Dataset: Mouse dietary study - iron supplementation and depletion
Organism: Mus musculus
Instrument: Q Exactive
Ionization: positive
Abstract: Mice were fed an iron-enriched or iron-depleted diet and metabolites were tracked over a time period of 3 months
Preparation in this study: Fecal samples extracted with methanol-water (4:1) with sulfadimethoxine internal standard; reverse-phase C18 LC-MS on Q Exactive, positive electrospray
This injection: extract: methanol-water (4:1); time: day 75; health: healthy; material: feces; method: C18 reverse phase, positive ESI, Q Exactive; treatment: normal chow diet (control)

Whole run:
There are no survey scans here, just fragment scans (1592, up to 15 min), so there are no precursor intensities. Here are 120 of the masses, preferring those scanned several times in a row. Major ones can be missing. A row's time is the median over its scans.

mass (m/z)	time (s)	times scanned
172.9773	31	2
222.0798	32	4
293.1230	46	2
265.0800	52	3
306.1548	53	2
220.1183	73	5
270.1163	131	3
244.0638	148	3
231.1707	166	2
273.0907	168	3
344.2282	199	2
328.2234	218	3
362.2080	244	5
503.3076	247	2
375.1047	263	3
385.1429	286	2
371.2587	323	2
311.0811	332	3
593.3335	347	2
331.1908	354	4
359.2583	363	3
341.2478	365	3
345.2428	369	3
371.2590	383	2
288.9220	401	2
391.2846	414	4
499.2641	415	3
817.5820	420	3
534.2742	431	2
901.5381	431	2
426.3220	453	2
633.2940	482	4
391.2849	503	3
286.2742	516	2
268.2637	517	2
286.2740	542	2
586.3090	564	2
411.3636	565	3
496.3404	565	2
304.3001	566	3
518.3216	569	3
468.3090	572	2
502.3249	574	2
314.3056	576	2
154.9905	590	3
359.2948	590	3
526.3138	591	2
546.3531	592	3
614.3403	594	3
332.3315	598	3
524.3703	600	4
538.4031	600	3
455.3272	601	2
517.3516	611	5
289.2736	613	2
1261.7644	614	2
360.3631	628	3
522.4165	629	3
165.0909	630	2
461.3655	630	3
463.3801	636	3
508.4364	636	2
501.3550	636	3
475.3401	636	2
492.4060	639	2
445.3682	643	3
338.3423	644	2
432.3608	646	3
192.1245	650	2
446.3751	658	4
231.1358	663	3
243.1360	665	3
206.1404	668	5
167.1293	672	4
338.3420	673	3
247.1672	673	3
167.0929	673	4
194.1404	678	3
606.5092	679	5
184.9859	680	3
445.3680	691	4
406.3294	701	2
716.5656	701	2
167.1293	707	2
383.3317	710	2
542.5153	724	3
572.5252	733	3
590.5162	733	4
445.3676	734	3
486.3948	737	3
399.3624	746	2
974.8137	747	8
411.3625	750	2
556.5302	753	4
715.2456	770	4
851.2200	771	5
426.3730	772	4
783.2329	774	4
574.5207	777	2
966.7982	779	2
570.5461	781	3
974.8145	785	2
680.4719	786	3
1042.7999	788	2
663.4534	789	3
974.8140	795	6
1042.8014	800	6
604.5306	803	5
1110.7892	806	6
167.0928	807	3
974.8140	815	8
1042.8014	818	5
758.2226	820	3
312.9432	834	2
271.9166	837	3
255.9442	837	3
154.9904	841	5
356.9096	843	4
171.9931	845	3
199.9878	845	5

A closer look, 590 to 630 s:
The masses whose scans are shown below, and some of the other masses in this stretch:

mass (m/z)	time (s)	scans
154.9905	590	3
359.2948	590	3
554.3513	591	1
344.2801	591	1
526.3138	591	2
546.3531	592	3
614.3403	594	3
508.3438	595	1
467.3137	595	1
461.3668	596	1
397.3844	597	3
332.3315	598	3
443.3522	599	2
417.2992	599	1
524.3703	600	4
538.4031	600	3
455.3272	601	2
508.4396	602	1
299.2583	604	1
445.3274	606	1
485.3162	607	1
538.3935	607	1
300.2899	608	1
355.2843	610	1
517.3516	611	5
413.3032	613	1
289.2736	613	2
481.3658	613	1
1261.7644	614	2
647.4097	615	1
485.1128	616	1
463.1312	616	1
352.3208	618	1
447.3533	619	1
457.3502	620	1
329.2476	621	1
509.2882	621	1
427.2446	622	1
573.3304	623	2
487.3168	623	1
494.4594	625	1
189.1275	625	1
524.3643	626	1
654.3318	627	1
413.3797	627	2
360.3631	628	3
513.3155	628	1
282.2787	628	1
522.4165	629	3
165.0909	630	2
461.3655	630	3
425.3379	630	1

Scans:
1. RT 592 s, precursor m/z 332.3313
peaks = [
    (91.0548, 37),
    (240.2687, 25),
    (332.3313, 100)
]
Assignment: Fragments: 240.2687 C16H34N+, 91.0548 C7H7+. Benzyl-dimethyl-tetradecylammonium, CCCCCCCCCCCCCC[N+](C)(C)Cc1ccccc1 or a close isomer (C23H42N, [M]+). Class: Benzene and substituted derivatives.

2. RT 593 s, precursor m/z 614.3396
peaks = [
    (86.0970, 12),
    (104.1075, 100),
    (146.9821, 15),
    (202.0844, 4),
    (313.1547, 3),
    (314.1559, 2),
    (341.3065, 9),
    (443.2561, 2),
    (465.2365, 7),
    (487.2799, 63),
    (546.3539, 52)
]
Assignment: Low-mass fragments fit 104.1075 C5H14NO+, 86.0970 C5H12N+. No confident formula. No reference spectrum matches.

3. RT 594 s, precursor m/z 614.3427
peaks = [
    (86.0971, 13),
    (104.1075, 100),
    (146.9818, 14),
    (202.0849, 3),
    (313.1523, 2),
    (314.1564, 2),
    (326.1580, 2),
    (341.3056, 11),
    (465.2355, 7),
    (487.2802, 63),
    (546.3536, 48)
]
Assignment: Low-mass fragments fit 104.1075 C5H14NO+, 86.0971 C5H12N+. No confident formula. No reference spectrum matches.

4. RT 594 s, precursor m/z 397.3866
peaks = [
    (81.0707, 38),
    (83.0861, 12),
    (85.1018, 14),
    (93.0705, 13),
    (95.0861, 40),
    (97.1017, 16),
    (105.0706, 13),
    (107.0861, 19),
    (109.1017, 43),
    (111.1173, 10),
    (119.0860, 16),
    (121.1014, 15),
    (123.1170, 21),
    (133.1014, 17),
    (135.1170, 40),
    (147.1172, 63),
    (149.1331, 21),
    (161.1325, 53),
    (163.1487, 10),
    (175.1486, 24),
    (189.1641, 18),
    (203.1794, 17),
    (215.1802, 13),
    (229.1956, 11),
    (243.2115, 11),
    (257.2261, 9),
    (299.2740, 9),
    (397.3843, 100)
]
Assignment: Low-mass fragments fit 161.1325 C12H17+, 147.1172 C11H15+, 135.1170 C10H15+, 109.1017 C8H13+, 95.0861 C7H11+. Tentative formulas, best first: C26H53S+ 0.14. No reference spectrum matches.

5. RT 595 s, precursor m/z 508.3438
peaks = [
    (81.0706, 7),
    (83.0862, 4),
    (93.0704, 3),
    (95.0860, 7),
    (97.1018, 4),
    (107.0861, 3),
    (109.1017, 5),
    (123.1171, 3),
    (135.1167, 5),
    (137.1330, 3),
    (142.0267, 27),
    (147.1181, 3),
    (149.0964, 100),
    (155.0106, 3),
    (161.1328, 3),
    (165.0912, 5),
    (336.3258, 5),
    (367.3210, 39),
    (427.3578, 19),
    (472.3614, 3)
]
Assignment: Low-mass fragments fit 149.0964 C10H13O+, 109.1017 C8H13+, 95.0860 C7H11+, 81.0706 C6H9+. No confident formula. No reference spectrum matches.

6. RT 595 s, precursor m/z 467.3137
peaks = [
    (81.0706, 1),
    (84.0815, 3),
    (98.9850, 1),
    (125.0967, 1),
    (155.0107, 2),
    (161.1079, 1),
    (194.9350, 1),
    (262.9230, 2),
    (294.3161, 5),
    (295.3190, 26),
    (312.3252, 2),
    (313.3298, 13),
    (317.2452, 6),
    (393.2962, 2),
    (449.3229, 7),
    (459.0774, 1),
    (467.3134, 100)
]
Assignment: Best ion formula, uncertain: C23H48O7P+. This spectrum alone may not be enough to confirm it.

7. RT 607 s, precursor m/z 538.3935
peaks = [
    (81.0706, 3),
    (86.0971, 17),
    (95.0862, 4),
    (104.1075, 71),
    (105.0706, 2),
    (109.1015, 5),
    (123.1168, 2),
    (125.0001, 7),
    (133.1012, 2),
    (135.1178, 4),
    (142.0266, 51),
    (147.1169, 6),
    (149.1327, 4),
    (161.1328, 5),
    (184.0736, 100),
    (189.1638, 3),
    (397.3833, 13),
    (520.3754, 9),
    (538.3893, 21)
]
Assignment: Low-mass fragments fit 147.1169 C11H15+, 104.1075 C5H14NO+, 86.0971 C5H12N+. Tentative formulas, best first: C31H56NO4S+ 0.24. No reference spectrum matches.

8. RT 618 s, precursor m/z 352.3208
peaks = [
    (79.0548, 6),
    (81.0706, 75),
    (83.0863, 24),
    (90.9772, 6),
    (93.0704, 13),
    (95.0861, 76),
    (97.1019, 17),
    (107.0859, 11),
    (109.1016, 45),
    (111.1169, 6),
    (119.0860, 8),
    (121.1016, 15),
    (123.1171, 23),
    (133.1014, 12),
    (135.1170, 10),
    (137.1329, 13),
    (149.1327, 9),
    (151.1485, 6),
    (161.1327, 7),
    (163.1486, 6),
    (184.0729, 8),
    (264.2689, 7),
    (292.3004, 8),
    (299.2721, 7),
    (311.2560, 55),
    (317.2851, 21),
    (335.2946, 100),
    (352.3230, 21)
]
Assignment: Precursor loses NH3 to 335.2946, H2O + NH3 to 317.2851. Fragments: 335.2946 C22H39O2+, 95.0861 C7H11+. A weak lead: FA 22:3, C22H38O2, [M+NH4]+.

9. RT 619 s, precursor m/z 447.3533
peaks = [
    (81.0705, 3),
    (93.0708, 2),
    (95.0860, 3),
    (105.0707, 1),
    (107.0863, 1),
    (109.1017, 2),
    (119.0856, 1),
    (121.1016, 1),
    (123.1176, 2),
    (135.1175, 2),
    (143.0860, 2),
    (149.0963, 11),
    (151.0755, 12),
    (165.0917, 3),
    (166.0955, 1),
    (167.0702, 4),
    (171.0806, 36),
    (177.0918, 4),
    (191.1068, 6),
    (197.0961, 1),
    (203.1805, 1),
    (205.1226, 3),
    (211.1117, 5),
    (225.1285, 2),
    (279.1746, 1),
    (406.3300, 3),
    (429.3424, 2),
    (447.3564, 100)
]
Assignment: Low-mass fragments fit 165.0917 C10H13O2+, 149.0963 C10H13O+, 135.1175 C10H15+, 95.0860 C7H11+, 81.0705 C6H9+. No confident formula. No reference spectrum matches.

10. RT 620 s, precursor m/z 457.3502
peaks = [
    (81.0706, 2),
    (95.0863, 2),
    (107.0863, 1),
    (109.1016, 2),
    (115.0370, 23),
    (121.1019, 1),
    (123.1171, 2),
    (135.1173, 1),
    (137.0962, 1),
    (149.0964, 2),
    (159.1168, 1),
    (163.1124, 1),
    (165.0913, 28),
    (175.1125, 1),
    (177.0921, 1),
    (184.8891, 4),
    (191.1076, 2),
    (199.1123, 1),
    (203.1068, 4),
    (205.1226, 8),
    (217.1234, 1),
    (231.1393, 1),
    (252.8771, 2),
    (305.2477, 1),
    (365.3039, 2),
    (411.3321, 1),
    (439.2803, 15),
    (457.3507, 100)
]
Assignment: Low-mass fragments fit 149.0964 C10H13O+, 123.1171 C9H15+, 109.1016 C8H13+, 95.0863 C7H11+, 81.0706 C6H9+. No confident formula. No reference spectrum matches.

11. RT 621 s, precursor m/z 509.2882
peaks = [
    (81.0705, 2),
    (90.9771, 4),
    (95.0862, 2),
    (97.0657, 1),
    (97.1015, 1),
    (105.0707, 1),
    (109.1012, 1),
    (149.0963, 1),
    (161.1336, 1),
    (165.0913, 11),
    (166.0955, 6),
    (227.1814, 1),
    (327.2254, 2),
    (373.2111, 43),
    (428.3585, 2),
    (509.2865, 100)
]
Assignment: Composition C29H42NaO6+; not identified further. This ion alone may not settle the call.

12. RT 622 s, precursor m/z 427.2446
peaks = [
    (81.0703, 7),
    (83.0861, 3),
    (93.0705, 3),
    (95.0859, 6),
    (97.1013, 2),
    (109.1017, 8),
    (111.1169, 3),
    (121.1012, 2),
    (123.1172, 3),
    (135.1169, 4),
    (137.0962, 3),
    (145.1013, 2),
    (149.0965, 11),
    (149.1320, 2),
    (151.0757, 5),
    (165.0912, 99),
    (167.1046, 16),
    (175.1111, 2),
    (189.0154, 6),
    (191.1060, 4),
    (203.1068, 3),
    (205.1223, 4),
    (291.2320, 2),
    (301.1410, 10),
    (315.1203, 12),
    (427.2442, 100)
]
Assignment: Low-mass fragments fit 149.0965 C10H13O+, 109.1017 C8H13+, 95.0859 C7H11+, 81.0703 C6H9+. No confident formula. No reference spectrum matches.

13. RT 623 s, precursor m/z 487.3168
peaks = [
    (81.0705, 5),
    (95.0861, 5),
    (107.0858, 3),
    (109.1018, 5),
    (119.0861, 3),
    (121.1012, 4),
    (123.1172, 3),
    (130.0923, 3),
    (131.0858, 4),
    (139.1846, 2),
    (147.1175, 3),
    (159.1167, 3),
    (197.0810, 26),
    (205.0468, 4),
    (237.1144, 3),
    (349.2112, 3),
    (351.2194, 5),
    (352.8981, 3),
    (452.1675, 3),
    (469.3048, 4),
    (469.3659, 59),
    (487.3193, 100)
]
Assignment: Low-mass fragments fit 131.0858 C10H11+, 121.1012 C9H13+, 109.1018 C8H13+, 95.0861 C7H11+, 81.0705 C6H9+. No confident formula. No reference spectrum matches.

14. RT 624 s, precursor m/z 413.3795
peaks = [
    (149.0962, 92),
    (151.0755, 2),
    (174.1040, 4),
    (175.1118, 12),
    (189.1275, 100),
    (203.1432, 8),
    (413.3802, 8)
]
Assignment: Fragments: 203.1432 C14H19O+, 189.1275 C13H17O+, 175.1118 C12H15O+, 149.0962 C10H13O+. Tentatively alpha-Tocopherol, Cc1c(C)c2c(c(C)c1O)CCC(C)(CCCC(C)CCCC(C)CCCC(C)C)O2 or a related isomer (C29H50O2, [M+H-H2O]+). Class: Prenol lipids.

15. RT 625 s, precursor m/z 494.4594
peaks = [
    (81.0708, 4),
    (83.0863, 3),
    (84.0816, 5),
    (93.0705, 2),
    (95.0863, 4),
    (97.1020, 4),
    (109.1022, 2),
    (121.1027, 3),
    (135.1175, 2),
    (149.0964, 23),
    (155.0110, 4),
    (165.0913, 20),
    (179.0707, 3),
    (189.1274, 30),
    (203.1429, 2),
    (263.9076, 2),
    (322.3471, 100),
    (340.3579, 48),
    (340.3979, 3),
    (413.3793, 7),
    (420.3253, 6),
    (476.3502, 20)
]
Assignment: Low-mass fragments fit 149.0964 C10H13O+, 84.0816 C5H10N+. No confident formula. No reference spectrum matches.

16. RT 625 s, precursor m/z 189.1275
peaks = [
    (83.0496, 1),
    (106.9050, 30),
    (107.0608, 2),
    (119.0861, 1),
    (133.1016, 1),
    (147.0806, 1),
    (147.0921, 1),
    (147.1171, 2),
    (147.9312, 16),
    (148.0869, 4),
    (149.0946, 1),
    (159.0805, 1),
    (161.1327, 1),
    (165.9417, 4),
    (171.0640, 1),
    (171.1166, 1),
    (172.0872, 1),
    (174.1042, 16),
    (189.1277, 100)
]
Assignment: Best ion formula, uncertain: C13H17O+. This spectrum alone may not be enough to confirm it.

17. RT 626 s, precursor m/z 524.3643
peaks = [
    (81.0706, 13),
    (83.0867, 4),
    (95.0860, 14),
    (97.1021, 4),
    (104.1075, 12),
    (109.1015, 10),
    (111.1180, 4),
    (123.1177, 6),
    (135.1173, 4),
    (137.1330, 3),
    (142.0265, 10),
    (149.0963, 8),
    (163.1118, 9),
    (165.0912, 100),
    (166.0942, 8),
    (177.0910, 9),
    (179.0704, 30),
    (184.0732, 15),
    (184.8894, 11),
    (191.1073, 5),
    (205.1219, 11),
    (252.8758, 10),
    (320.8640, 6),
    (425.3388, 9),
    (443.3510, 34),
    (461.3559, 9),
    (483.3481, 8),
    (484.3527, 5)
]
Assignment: Low-mass fragments fit 149.0963 C10H13O+, 109.1015 C8H13+, 104.1075 C5H14NO+, 95.0860 C7H11+, 81.0706 C6H9+. No confident formula. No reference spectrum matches.

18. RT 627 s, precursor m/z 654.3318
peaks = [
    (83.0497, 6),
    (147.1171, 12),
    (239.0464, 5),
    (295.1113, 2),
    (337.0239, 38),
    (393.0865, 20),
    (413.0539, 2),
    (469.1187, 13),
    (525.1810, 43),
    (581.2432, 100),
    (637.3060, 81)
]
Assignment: Precursor loses NH3 to 637.3060. Fragments: 637.3060 C33H51O8P2+, 581.2432 C29H43O8P2+, 525.1810 C25H35O8P2+, 469.1187 C21H27O8P2+, 393.0865 C15H23O8P2+, 337.0239 C11H15O8P2+. Tentatively CC(C)(C)c1ccc(OP2(=O)OCC3(CO2)COP(=O)(Oc2ccc(C(C)(C)C)cc2C(C)(C)C)OC3)c(C(C)(C)C)c1 (C33H50O8P2, [M+NH4]+). Class: Organic phosphoric acids and derivatives.
Possible structures for C33H50O8P2 [M+NH4]+ (probability):
  66% CC(C)(C)c1ccc(OP2(=O)OCC3(CO2)COP(=O)(Oc2ccc(C(C)(C)C)cc2C(C)(C)C)OC3)c(C(C)(C)C)c1
  34% something else

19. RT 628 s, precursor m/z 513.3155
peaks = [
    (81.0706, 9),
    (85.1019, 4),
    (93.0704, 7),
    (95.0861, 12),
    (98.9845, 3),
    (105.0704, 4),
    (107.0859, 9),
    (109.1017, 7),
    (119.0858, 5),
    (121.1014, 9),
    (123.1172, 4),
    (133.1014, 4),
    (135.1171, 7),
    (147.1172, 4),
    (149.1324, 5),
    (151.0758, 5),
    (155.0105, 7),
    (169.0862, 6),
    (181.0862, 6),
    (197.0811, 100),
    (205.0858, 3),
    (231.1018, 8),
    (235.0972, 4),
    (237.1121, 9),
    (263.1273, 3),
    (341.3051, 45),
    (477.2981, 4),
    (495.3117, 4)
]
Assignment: Low-mass fragments fit 121.1014 C9H13+, 107.0859 C8H11+, 95.0861 C7H11+, 93.0704 C7H9+, 81.0706 C6H9+. No confident formula. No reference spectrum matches.

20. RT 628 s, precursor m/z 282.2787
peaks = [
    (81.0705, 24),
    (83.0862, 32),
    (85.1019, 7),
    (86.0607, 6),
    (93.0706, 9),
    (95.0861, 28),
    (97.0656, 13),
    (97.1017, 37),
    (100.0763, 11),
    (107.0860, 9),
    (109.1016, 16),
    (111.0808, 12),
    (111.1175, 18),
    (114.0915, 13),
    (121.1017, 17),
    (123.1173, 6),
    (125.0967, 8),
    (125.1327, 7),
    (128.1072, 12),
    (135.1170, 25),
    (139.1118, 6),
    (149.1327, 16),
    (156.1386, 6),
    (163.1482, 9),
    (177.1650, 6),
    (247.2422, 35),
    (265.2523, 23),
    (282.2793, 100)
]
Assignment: Precursor loses NH3 to 265.2523, H2O + NH3 to 247.2422. Fragments: 247.2422 C18H31+, 97.1017 C7H13+, 95.0861 C7H11+, 83.0862 C6H11+. A weak lead: FA 18:1 amide, C18H35NO, [M+H]+.

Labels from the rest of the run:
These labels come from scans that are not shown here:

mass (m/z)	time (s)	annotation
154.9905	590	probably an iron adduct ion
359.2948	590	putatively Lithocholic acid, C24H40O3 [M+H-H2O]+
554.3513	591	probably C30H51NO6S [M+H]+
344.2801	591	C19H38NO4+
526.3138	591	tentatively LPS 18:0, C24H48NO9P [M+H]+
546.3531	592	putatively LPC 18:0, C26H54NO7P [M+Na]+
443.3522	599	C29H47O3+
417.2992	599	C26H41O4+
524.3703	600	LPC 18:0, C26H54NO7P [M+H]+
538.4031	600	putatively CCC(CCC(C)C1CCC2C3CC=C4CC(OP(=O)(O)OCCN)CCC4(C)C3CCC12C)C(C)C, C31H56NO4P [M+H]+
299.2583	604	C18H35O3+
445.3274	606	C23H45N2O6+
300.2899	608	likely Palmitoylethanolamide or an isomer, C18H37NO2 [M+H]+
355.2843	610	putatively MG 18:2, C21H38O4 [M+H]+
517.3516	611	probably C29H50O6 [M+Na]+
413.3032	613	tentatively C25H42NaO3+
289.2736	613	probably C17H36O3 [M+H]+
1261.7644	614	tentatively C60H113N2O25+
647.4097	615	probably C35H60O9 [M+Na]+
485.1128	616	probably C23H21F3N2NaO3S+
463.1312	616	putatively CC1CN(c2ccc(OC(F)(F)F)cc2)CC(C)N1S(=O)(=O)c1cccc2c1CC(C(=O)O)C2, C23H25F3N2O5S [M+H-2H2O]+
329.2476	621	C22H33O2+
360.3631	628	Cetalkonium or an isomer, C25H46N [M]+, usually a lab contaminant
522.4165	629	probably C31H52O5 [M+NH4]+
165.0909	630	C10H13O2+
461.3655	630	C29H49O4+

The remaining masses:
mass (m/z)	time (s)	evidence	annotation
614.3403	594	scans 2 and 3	unassigned
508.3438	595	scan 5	unassigned
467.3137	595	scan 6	tentatively C23H48O7P+
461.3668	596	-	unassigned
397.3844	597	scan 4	unassigned
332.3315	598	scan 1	Benzyl-dimethyl-tetradecylammonium or an isomer, C23H42N [M]+, usually a lab contaminant
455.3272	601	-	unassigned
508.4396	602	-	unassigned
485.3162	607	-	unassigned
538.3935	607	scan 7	unassigned
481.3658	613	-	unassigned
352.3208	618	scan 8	tentatively FA 22:3, C22H38O2 [M+NH4]+
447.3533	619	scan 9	unassigned
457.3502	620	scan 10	unassigned
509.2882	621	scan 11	probably C29H42NaO6+
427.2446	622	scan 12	unassigned
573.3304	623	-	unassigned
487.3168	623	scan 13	unassigned
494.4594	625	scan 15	unassigned
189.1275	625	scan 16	tentatively C13H17O+
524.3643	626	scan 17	unassigned
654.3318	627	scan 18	tentatively CC(C)(C)c1ccc(OP2(=O)OCC3(CO2)COP(=O)(Oc2ccc(C(C)(C)C)cc2C(C)(C)C)OC3)c(C(C)(C)C)c1, C33H50O8P2 [M+NH4]+, usually a lab contaminant
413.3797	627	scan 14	tentatively alpha-Tocopherol or an isomer, C29H50O2 [M+H-H2O]+
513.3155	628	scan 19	unassigned
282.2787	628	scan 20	tentatively FA 18:1 amide, C18H35NO [M+H]+, usually a lab contaminant
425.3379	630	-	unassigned